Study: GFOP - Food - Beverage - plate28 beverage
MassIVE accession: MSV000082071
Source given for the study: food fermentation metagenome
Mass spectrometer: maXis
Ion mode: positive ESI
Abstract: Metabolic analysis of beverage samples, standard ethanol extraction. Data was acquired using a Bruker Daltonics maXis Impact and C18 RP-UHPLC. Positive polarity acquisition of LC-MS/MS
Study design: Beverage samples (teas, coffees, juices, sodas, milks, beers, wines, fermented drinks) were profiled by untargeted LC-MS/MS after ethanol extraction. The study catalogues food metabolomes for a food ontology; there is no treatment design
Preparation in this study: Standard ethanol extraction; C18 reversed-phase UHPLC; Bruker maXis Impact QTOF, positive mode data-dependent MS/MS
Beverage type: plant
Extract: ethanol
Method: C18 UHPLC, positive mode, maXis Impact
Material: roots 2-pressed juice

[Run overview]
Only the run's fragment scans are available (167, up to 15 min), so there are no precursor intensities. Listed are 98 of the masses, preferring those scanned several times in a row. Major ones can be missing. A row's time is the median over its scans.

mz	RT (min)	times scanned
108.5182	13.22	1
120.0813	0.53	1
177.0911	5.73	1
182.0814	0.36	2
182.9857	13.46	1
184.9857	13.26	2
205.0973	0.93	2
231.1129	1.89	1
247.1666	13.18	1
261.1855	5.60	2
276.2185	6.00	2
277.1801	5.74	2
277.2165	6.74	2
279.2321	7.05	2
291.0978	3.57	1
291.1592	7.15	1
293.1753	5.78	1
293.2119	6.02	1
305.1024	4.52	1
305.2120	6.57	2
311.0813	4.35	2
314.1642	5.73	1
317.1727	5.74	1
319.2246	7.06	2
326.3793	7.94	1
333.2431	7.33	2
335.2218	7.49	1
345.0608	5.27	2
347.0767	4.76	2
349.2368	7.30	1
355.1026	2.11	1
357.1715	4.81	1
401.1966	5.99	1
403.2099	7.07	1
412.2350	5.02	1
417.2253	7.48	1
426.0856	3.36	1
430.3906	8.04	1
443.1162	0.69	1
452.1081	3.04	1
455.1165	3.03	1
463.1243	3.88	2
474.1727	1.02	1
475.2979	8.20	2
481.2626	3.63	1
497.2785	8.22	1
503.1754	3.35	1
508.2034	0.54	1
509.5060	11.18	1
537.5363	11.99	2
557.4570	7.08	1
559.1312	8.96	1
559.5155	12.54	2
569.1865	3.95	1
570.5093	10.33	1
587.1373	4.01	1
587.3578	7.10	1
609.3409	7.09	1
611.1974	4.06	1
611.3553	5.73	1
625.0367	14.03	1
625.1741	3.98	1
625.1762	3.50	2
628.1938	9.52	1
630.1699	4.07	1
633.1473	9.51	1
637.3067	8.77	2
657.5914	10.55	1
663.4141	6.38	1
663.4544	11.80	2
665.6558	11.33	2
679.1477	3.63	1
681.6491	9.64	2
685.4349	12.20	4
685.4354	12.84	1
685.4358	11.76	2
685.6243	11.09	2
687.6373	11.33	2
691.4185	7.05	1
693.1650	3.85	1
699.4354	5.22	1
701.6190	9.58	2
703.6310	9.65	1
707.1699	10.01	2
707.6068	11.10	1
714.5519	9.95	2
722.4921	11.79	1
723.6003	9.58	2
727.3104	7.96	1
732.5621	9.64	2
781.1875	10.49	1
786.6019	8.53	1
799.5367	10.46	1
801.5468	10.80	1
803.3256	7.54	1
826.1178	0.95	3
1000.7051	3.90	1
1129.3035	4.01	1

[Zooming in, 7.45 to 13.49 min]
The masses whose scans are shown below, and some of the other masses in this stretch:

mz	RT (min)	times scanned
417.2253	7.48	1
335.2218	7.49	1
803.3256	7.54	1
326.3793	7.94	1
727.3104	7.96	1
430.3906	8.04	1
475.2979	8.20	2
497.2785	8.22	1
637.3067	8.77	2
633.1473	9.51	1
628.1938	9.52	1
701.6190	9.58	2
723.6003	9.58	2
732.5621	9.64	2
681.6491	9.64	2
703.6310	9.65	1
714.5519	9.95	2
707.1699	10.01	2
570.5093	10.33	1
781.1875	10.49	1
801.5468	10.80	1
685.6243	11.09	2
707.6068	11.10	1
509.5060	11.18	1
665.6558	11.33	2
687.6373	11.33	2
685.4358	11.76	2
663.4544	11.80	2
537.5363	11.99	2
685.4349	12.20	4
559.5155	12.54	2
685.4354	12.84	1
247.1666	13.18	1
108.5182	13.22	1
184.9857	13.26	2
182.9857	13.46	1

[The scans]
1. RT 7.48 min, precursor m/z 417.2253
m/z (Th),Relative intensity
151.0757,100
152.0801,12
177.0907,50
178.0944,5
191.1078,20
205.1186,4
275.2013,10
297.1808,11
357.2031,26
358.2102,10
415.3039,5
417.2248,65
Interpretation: Likely CCCCCC(CC(CCc1ccc(OC)c(OC)c1)OC(C)=O)OC(C)=O or a close isomer (C22H34O6, [M+Na]+). (p = 0.73). Likely class: Fatty Acyls.
Annotated peaks: 417.2248: precursor; 357.2031: C20H30NaO4+ (C2H4O2 lost); 275.2013: C18H27O2+ (C4H7NaO4 lost); 191.1078: C12H15O2+; 177.0907: C11H13O2+; 151.0757: C9H11O2+

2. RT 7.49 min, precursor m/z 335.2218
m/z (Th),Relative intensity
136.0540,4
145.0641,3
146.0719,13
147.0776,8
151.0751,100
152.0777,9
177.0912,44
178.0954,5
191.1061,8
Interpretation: Ion formula C20H31O4+; adduct and structure open. (p = 1.00).
Annotated peaks: 191.1061: C12H15O2+ (C8H16O2 lost); 177.0912: C11H13O2+ (C9H18O2 lost); 151.0751: C9H11O2+ (C11H20O2 lost); 146.0719: C10H10O+•

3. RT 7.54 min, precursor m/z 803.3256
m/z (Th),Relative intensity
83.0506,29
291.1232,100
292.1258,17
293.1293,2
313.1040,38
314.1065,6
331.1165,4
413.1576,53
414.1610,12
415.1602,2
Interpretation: Ion formula C42H52NaO14+; adduct and structure open. (p = 0.91). Likely class: Benzodioxoles.
Annotated peaks: 413.1576: C21H26NaO7+; 291.1232: C16H19O5+

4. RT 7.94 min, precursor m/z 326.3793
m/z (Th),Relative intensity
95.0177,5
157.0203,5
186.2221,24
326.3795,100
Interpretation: Tentatively Didecyl-dimethylammonium, CCCCCCCCCC[N+](C)(C)CCCCCCCCCC or a related isomer (C22H48N, [M]+). (p = 0.68).
Annotated peaks: 326.3795: precursor; 186.2221: C12H28N+ (C10H20 lost)

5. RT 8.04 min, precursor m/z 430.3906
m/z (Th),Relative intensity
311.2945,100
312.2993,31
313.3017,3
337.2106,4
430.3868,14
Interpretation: Tentatively bis(2-hydroxyethyl)-methyl-(2-octadecanoyloxyethyl)azanium, CCCCCCCCCCCCCCCCCC(=O)OCC[N+](C)(CCO)CCO or a related isomer (C25H52NO4, [M]+). (p = 0.62).
Annotated peaks: 430.3868: precursor; 311.2945: C20H39O2+ (C5H13NO2 lost)

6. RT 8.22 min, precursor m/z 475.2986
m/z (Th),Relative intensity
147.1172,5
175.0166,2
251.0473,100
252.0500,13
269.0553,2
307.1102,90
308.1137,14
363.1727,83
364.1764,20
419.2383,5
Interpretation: Ion C28H44O4P+, likely [M+H]+ of C28H43O4P; structure open. (p = 0.90). Likely class: Organic phosphoric acids and derivatives.
Annotated peaks: 363.1727: C20H28O4P+ (C8H16 lost); 307.1102: C16H20O4P+ (C12H24 lost); 251.0473: C12H12O4P+; 147.1172: C11H15+

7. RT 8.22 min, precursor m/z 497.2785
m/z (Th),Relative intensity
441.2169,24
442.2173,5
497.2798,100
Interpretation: Appears at about the same time as scan 6, and together they fit one molecule, C28H43O4P, as [M+H]+ there and [M+Na]+ here. From this scan alone: Ion formula probably C32H37N2O3+. This scan alone may not settle the call. (p = 0.73).
Annotated peaks: 497.2798: precursor; 441.2169: C28H29N2O3+ (C4H8 lost)

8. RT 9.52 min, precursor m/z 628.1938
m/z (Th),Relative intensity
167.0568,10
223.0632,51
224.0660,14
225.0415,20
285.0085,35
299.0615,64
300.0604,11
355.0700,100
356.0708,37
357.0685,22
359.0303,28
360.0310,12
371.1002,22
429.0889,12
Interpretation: Likely siloxane background ion. (p = 0.95)

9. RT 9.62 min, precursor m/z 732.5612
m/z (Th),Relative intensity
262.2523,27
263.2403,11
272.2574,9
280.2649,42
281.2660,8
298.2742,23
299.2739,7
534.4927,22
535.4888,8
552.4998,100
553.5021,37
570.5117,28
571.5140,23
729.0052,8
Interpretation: Ion C40H78NO10+, likely [M+H]+ of C40H77NO10; structure open. (p = 0.99). Likely class: Sphingolipids.
Annotated peaks: 570.5117: C34H68NO5+ (C6H10O5 lost); 552.4998: C34H66NO4+ (C6H12O6 lost); 535.4888: C38H63O+; 299.2739: C22H35+; 298.2742: C18H36NO2+; 280.2649: C18H34NO+

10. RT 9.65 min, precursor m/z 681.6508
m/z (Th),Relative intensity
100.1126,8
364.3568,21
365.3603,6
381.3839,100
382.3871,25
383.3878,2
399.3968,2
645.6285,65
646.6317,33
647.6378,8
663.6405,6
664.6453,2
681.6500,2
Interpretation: Tentatively CCCCCCC(O)CCCCCCCCCCC(=O)NCCCCCCNC(=O)CCCCCCCCCCC(O)CCCCCC or a related isomer (C42H84N2O4, [M+H]+). (p = 0.51). Likely class: Fatty Acyls.
Annotated peaks: 681.6500: precursor; 663.6405: C42H83N2O3+ (H2O lost); 645.6285: C42H81N2O2+ (2 H2O lost); 381.3839: C24H49N2O+; 100.1126: C6H14N+

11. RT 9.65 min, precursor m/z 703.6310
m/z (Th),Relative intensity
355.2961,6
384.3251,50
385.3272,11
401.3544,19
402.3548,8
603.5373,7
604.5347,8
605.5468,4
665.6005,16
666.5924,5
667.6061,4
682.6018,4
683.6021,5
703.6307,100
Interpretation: Appears at about the same time as scan 10, and together they fit one molecule, C42H84N2O4, as [M+H]+ there and [M+Na]+ here. That would make the ion C42H84N2NaO4+.

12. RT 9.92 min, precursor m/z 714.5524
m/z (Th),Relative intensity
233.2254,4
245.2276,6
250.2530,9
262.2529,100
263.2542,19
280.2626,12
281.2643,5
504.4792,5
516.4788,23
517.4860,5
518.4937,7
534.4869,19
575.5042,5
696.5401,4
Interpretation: A weak lead: HexCer 34:2;O3, C40H75NO9, [M+H]+. (p = 0.53).
Annotated peaks: 696.5401: C40H74NO8+ (H2O lost); 575.5042: C37H67O4+ (C3H9NO5 lost); 518.4937: C34H64NO2+ (C6H12O7 lost); 516.4788: C34H62NO2+ (C6H14O7 lost); 504.4792: C33H62NO2+; 262.2529: C18H32N+; 250.2530: C17H32N+; 245.2276: C18H29+

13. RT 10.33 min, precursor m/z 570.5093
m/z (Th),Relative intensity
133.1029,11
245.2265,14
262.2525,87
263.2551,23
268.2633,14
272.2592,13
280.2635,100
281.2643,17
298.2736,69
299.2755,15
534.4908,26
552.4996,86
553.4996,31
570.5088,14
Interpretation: Ion C34H68NO5+, likely [M+H]+ of C34H67NO5; structure open. (p = 0.99).
Annotated peaks: 570.5088: precursor; 552.4996: C34H66NO4+ (H2O lost); 534.4908: C34H64NO3+ (2 H2O lost); 298.2736: C18H36NO2+; 280.2635: C18H34NO+; 272.2592: C16H34NO2+; 268.2633: C17H34NO+; 262.2525: C18H32N+; 245.2265: C18H29+

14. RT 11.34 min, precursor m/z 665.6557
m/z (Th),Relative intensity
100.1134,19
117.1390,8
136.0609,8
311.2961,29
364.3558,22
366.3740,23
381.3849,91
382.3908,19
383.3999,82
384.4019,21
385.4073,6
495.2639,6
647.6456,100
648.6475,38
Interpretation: Ion C42H85N2O3+, likely [M+H]+ of C42H84N2O3; structure open. (p = 0.99). Likely class: Fatty Acyls.
Annotated peaks: 647.6456: C42H83N2O2+ (H2O lost); 383.3999: C24H51N2O+; 381.3849: C24H49N2O+; 366.3740: C24H48NO+; 311.2961: C20H39O2+; 117.1390: C6H17N2+
Possible structures for C42H84N2O3 [M+H]+ (probability): 0.19 CCCCCCCCCCCCCCCCCC(=O)NCCCCCCNC(=O)CCCCCCCCCCC(O)CCCCCC (in silico); 0.81 something else

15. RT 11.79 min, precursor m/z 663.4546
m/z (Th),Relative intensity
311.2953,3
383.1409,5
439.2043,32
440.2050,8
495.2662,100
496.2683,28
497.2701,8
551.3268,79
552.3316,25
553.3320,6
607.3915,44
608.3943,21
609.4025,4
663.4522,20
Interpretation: Tris(2,4-di-tert-butylphenyl)phosphate, C42H63O4P, [M+H]+, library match (level 2). SMILES CC(C)(C)c1cc(C(C)(C)C)ccc1OP(=O)(Oc1ccc(C(C)(C)C)cc1C(C)(C)C)Oc1ccc(C(C)(C)C)cc1C(C)(C)C. Compound class: Organic phosphoric acids and derivatives.
Annotated peaks: 663.4522: precursor; 607.3915: C38H56O4P+ (C4H8 lost); 495.2662: C30H40O4P+ (C12H24 lost); 439.2043: C26H32O4P+; 383.1409: C22H24O4P+

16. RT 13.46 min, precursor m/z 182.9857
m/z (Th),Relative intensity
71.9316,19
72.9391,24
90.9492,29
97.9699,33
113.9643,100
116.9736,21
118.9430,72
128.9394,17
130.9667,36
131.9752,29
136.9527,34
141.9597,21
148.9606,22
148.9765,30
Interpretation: Likely inorganic or metal-containing ion. (p = 0.80)

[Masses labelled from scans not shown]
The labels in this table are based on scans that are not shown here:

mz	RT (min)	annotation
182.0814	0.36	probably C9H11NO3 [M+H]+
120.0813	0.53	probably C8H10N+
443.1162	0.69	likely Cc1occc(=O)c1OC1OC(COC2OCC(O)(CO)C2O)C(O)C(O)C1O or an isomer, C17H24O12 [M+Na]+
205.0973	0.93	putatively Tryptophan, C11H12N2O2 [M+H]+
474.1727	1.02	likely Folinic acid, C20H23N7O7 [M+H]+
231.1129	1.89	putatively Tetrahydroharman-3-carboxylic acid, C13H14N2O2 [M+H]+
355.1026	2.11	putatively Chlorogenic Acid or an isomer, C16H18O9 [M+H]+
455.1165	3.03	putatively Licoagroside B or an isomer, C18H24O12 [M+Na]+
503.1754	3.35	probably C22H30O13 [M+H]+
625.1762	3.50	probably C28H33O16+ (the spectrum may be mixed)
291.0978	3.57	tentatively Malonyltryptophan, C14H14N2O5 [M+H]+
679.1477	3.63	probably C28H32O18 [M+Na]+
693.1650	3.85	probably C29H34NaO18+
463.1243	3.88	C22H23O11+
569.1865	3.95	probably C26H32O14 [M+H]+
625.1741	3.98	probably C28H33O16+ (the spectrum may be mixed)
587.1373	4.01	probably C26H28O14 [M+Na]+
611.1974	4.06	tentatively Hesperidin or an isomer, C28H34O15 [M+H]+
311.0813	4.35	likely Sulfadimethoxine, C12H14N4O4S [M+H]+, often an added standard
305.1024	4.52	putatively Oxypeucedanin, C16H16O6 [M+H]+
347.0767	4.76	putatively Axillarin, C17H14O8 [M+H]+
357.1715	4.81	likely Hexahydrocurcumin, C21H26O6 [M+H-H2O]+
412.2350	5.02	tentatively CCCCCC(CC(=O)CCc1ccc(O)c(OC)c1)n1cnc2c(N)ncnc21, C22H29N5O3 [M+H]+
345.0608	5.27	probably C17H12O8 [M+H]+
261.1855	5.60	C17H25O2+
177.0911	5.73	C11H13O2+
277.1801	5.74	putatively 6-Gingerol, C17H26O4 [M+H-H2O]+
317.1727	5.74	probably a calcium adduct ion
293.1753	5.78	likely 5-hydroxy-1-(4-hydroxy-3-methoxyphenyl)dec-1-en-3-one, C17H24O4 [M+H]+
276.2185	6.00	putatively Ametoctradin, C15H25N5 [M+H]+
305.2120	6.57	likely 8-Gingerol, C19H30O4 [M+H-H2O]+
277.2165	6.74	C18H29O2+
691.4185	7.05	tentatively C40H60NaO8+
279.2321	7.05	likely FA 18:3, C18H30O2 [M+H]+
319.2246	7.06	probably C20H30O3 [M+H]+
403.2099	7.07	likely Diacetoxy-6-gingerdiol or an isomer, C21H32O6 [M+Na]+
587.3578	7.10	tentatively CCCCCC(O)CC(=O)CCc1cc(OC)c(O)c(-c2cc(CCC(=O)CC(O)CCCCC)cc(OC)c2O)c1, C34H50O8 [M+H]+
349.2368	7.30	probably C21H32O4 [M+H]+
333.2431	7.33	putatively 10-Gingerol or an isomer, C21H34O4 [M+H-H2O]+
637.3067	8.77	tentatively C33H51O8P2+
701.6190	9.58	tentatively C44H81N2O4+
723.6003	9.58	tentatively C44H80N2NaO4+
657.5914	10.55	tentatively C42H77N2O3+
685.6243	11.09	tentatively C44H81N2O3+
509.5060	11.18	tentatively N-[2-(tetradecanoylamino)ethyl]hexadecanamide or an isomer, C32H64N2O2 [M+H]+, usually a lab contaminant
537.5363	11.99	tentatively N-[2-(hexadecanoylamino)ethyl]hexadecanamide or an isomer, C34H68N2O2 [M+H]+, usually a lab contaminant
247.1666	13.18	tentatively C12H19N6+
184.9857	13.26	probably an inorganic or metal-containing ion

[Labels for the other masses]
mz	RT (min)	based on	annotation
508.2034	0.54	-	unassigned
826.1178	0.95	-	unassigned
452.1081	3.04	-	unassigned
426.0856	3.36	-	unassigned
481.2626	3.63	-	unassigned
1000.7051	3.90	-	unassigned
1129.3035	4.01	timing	probably [2M+H]+ of the molecule that gives 587.1373 (C26H28O14)
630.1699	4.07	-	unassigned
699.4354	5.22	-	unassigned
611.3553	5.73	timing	probably [2M+Na]+ of the molecule that gives 277.1801 (putatively 6-Gingerol)
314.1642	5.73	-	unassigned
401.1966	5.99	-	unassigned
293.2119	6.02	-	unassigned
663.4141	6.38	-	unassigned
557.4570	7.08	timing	probably [2M+H]+ of the molecule that gives 279.2321 (likely FA 18:3)
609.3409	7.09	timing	probably [M+Na]+ of the molecule that gives 587.3578 (C34H50O8)
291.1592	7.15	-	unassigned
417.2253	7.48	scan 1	likely CCCCCC(CC(CCc1ccc(OC)c(OC)c1)OC(C)=O)OC(C)=O or an isomer, C22H34O6 [M+Na]+
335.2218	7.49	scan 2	C20H31O4+
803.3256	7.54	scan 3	C42H52NaO14+
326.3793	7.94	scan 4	tentatively Didecyl-dimethylammonium or an isomer, C22H48N [M]+, usually a lab contaminant
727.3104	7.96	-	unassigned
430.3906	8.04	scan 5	tentatively bis(2-hydroxyethyl)-methyl-(2-octadecanoyloxyethyl)azanium or an isomer, C25H52NO4 [M]+, usually a lab contaminant
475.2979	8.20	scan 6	probably C28H43O4P [M+H]+
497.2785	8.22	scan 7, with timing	tentatively C32H37N2O3+, though it may just be [M+Na]+ of the molecule that gives 475.2979 (C28H43O4P)
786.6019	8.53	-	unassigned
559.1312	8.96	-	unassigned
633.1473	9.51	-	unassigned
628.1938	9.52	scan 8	probably a siloxane background ion
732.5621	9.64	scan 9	probably C40H77NO10 [M+H]+
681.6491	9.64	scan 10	tentatively CCCCCCC(O)CCCCCCCCCCC(=O)NCCCCCCNC(=O)CCCCCCCCCCC(O)CCCCCC or an isomer, C42H84N2O4 [M+H]+, usually a lab contaminant
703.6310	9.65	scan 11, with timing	probably [M+Na]+ of the molecule that gives 681.6491 (C42H84N2O4), usually a lab contaminant
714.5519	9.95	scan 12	tentatively HexCer 34:2;O3, C40H75NO9 [M+H]+
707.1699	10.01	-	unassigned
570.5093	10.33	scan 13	probably C34H67NO5 [M+H]+
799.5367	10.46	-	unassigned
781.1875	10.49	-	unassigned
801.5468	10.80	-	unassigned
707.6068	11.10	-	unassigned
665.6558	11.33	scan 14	probably C42H84N2O3 [M+H]+
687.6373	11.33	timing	probably [M+Na]+ of the molecule that gives 665.6558 (C42H84N2O3)
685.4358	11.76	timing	probably [M+Na]+ of the molecule that gives 663.4544 (putatively Tris(2,4-di-tert-butylphenyl)phosphate), usually a lab contaminant
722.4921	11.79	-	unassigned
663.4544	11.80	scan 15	putatively Tris(2,4-di-tert-butylphenyl)phosphate, C42H63O4P [M+H]+, usually a lab contaminant
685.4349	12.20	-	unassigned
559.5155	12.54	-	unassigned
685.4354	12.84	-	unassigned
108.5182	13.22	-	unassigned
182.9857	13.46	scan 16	probably an inorganic or metal-containing ion
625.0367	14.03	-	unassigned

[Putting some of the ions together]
- At 4.01 min, 2 masses probably come from one molecule, C26H28O14: 587.1373 [M+Na]+ and 1129.3035 [2M+H]+.
- At 5.74 min, 2 masses probably come from one molecule, putatively 6-Gingerol (C17H26O4): 277.1801 [M+H-H2O]+ and 611.3553 [2M+Na]+.
- At 7.05 min, 2 masses probably come from one molecule, likely FA 18:3 (C18H30O2): 279.2321 [M+H]+ and 557.4570 [2M+H]+.
- At 7.10 min, 2 masses probably come from one molecule, tentatively CCCCCC(O)CC(=O)CCc1cc(OC)c(O)c(-c2cc(CCC(=O)CC(O)CCCCC)cc(OC)c2O)c1 (C34H50O8): 587.3578 [M+H]+ and 609.3409 [M+Na]+.
- At 9.64 min, 2 masses probably come from one molecule, tentatively CCCCCCC(O)CCCCCCCCCCC(=O)NCCCCCCNC(=O)CCCCCCCCCCC(O)CCCCCC or an isomer (C42H84N2O4), usually a lab contaminant: 681.6491 [M+H]+ and 703.6310 [M+Na]+.
- At 11.33 min, 2 masses probably come from one molecule, C42H84N2O3: 665.6558 [M+H]+ and 687.6373 [M+Na]+.
- At 11.80 min, 2 masses probably come from one molecule, putatively Tris(2,4-di-tert-butylphenyl)phosphate (C42H63O4P), usually a lab contaminant: 663.4544 [M+H]+ and 685.4358 [M+Na]+.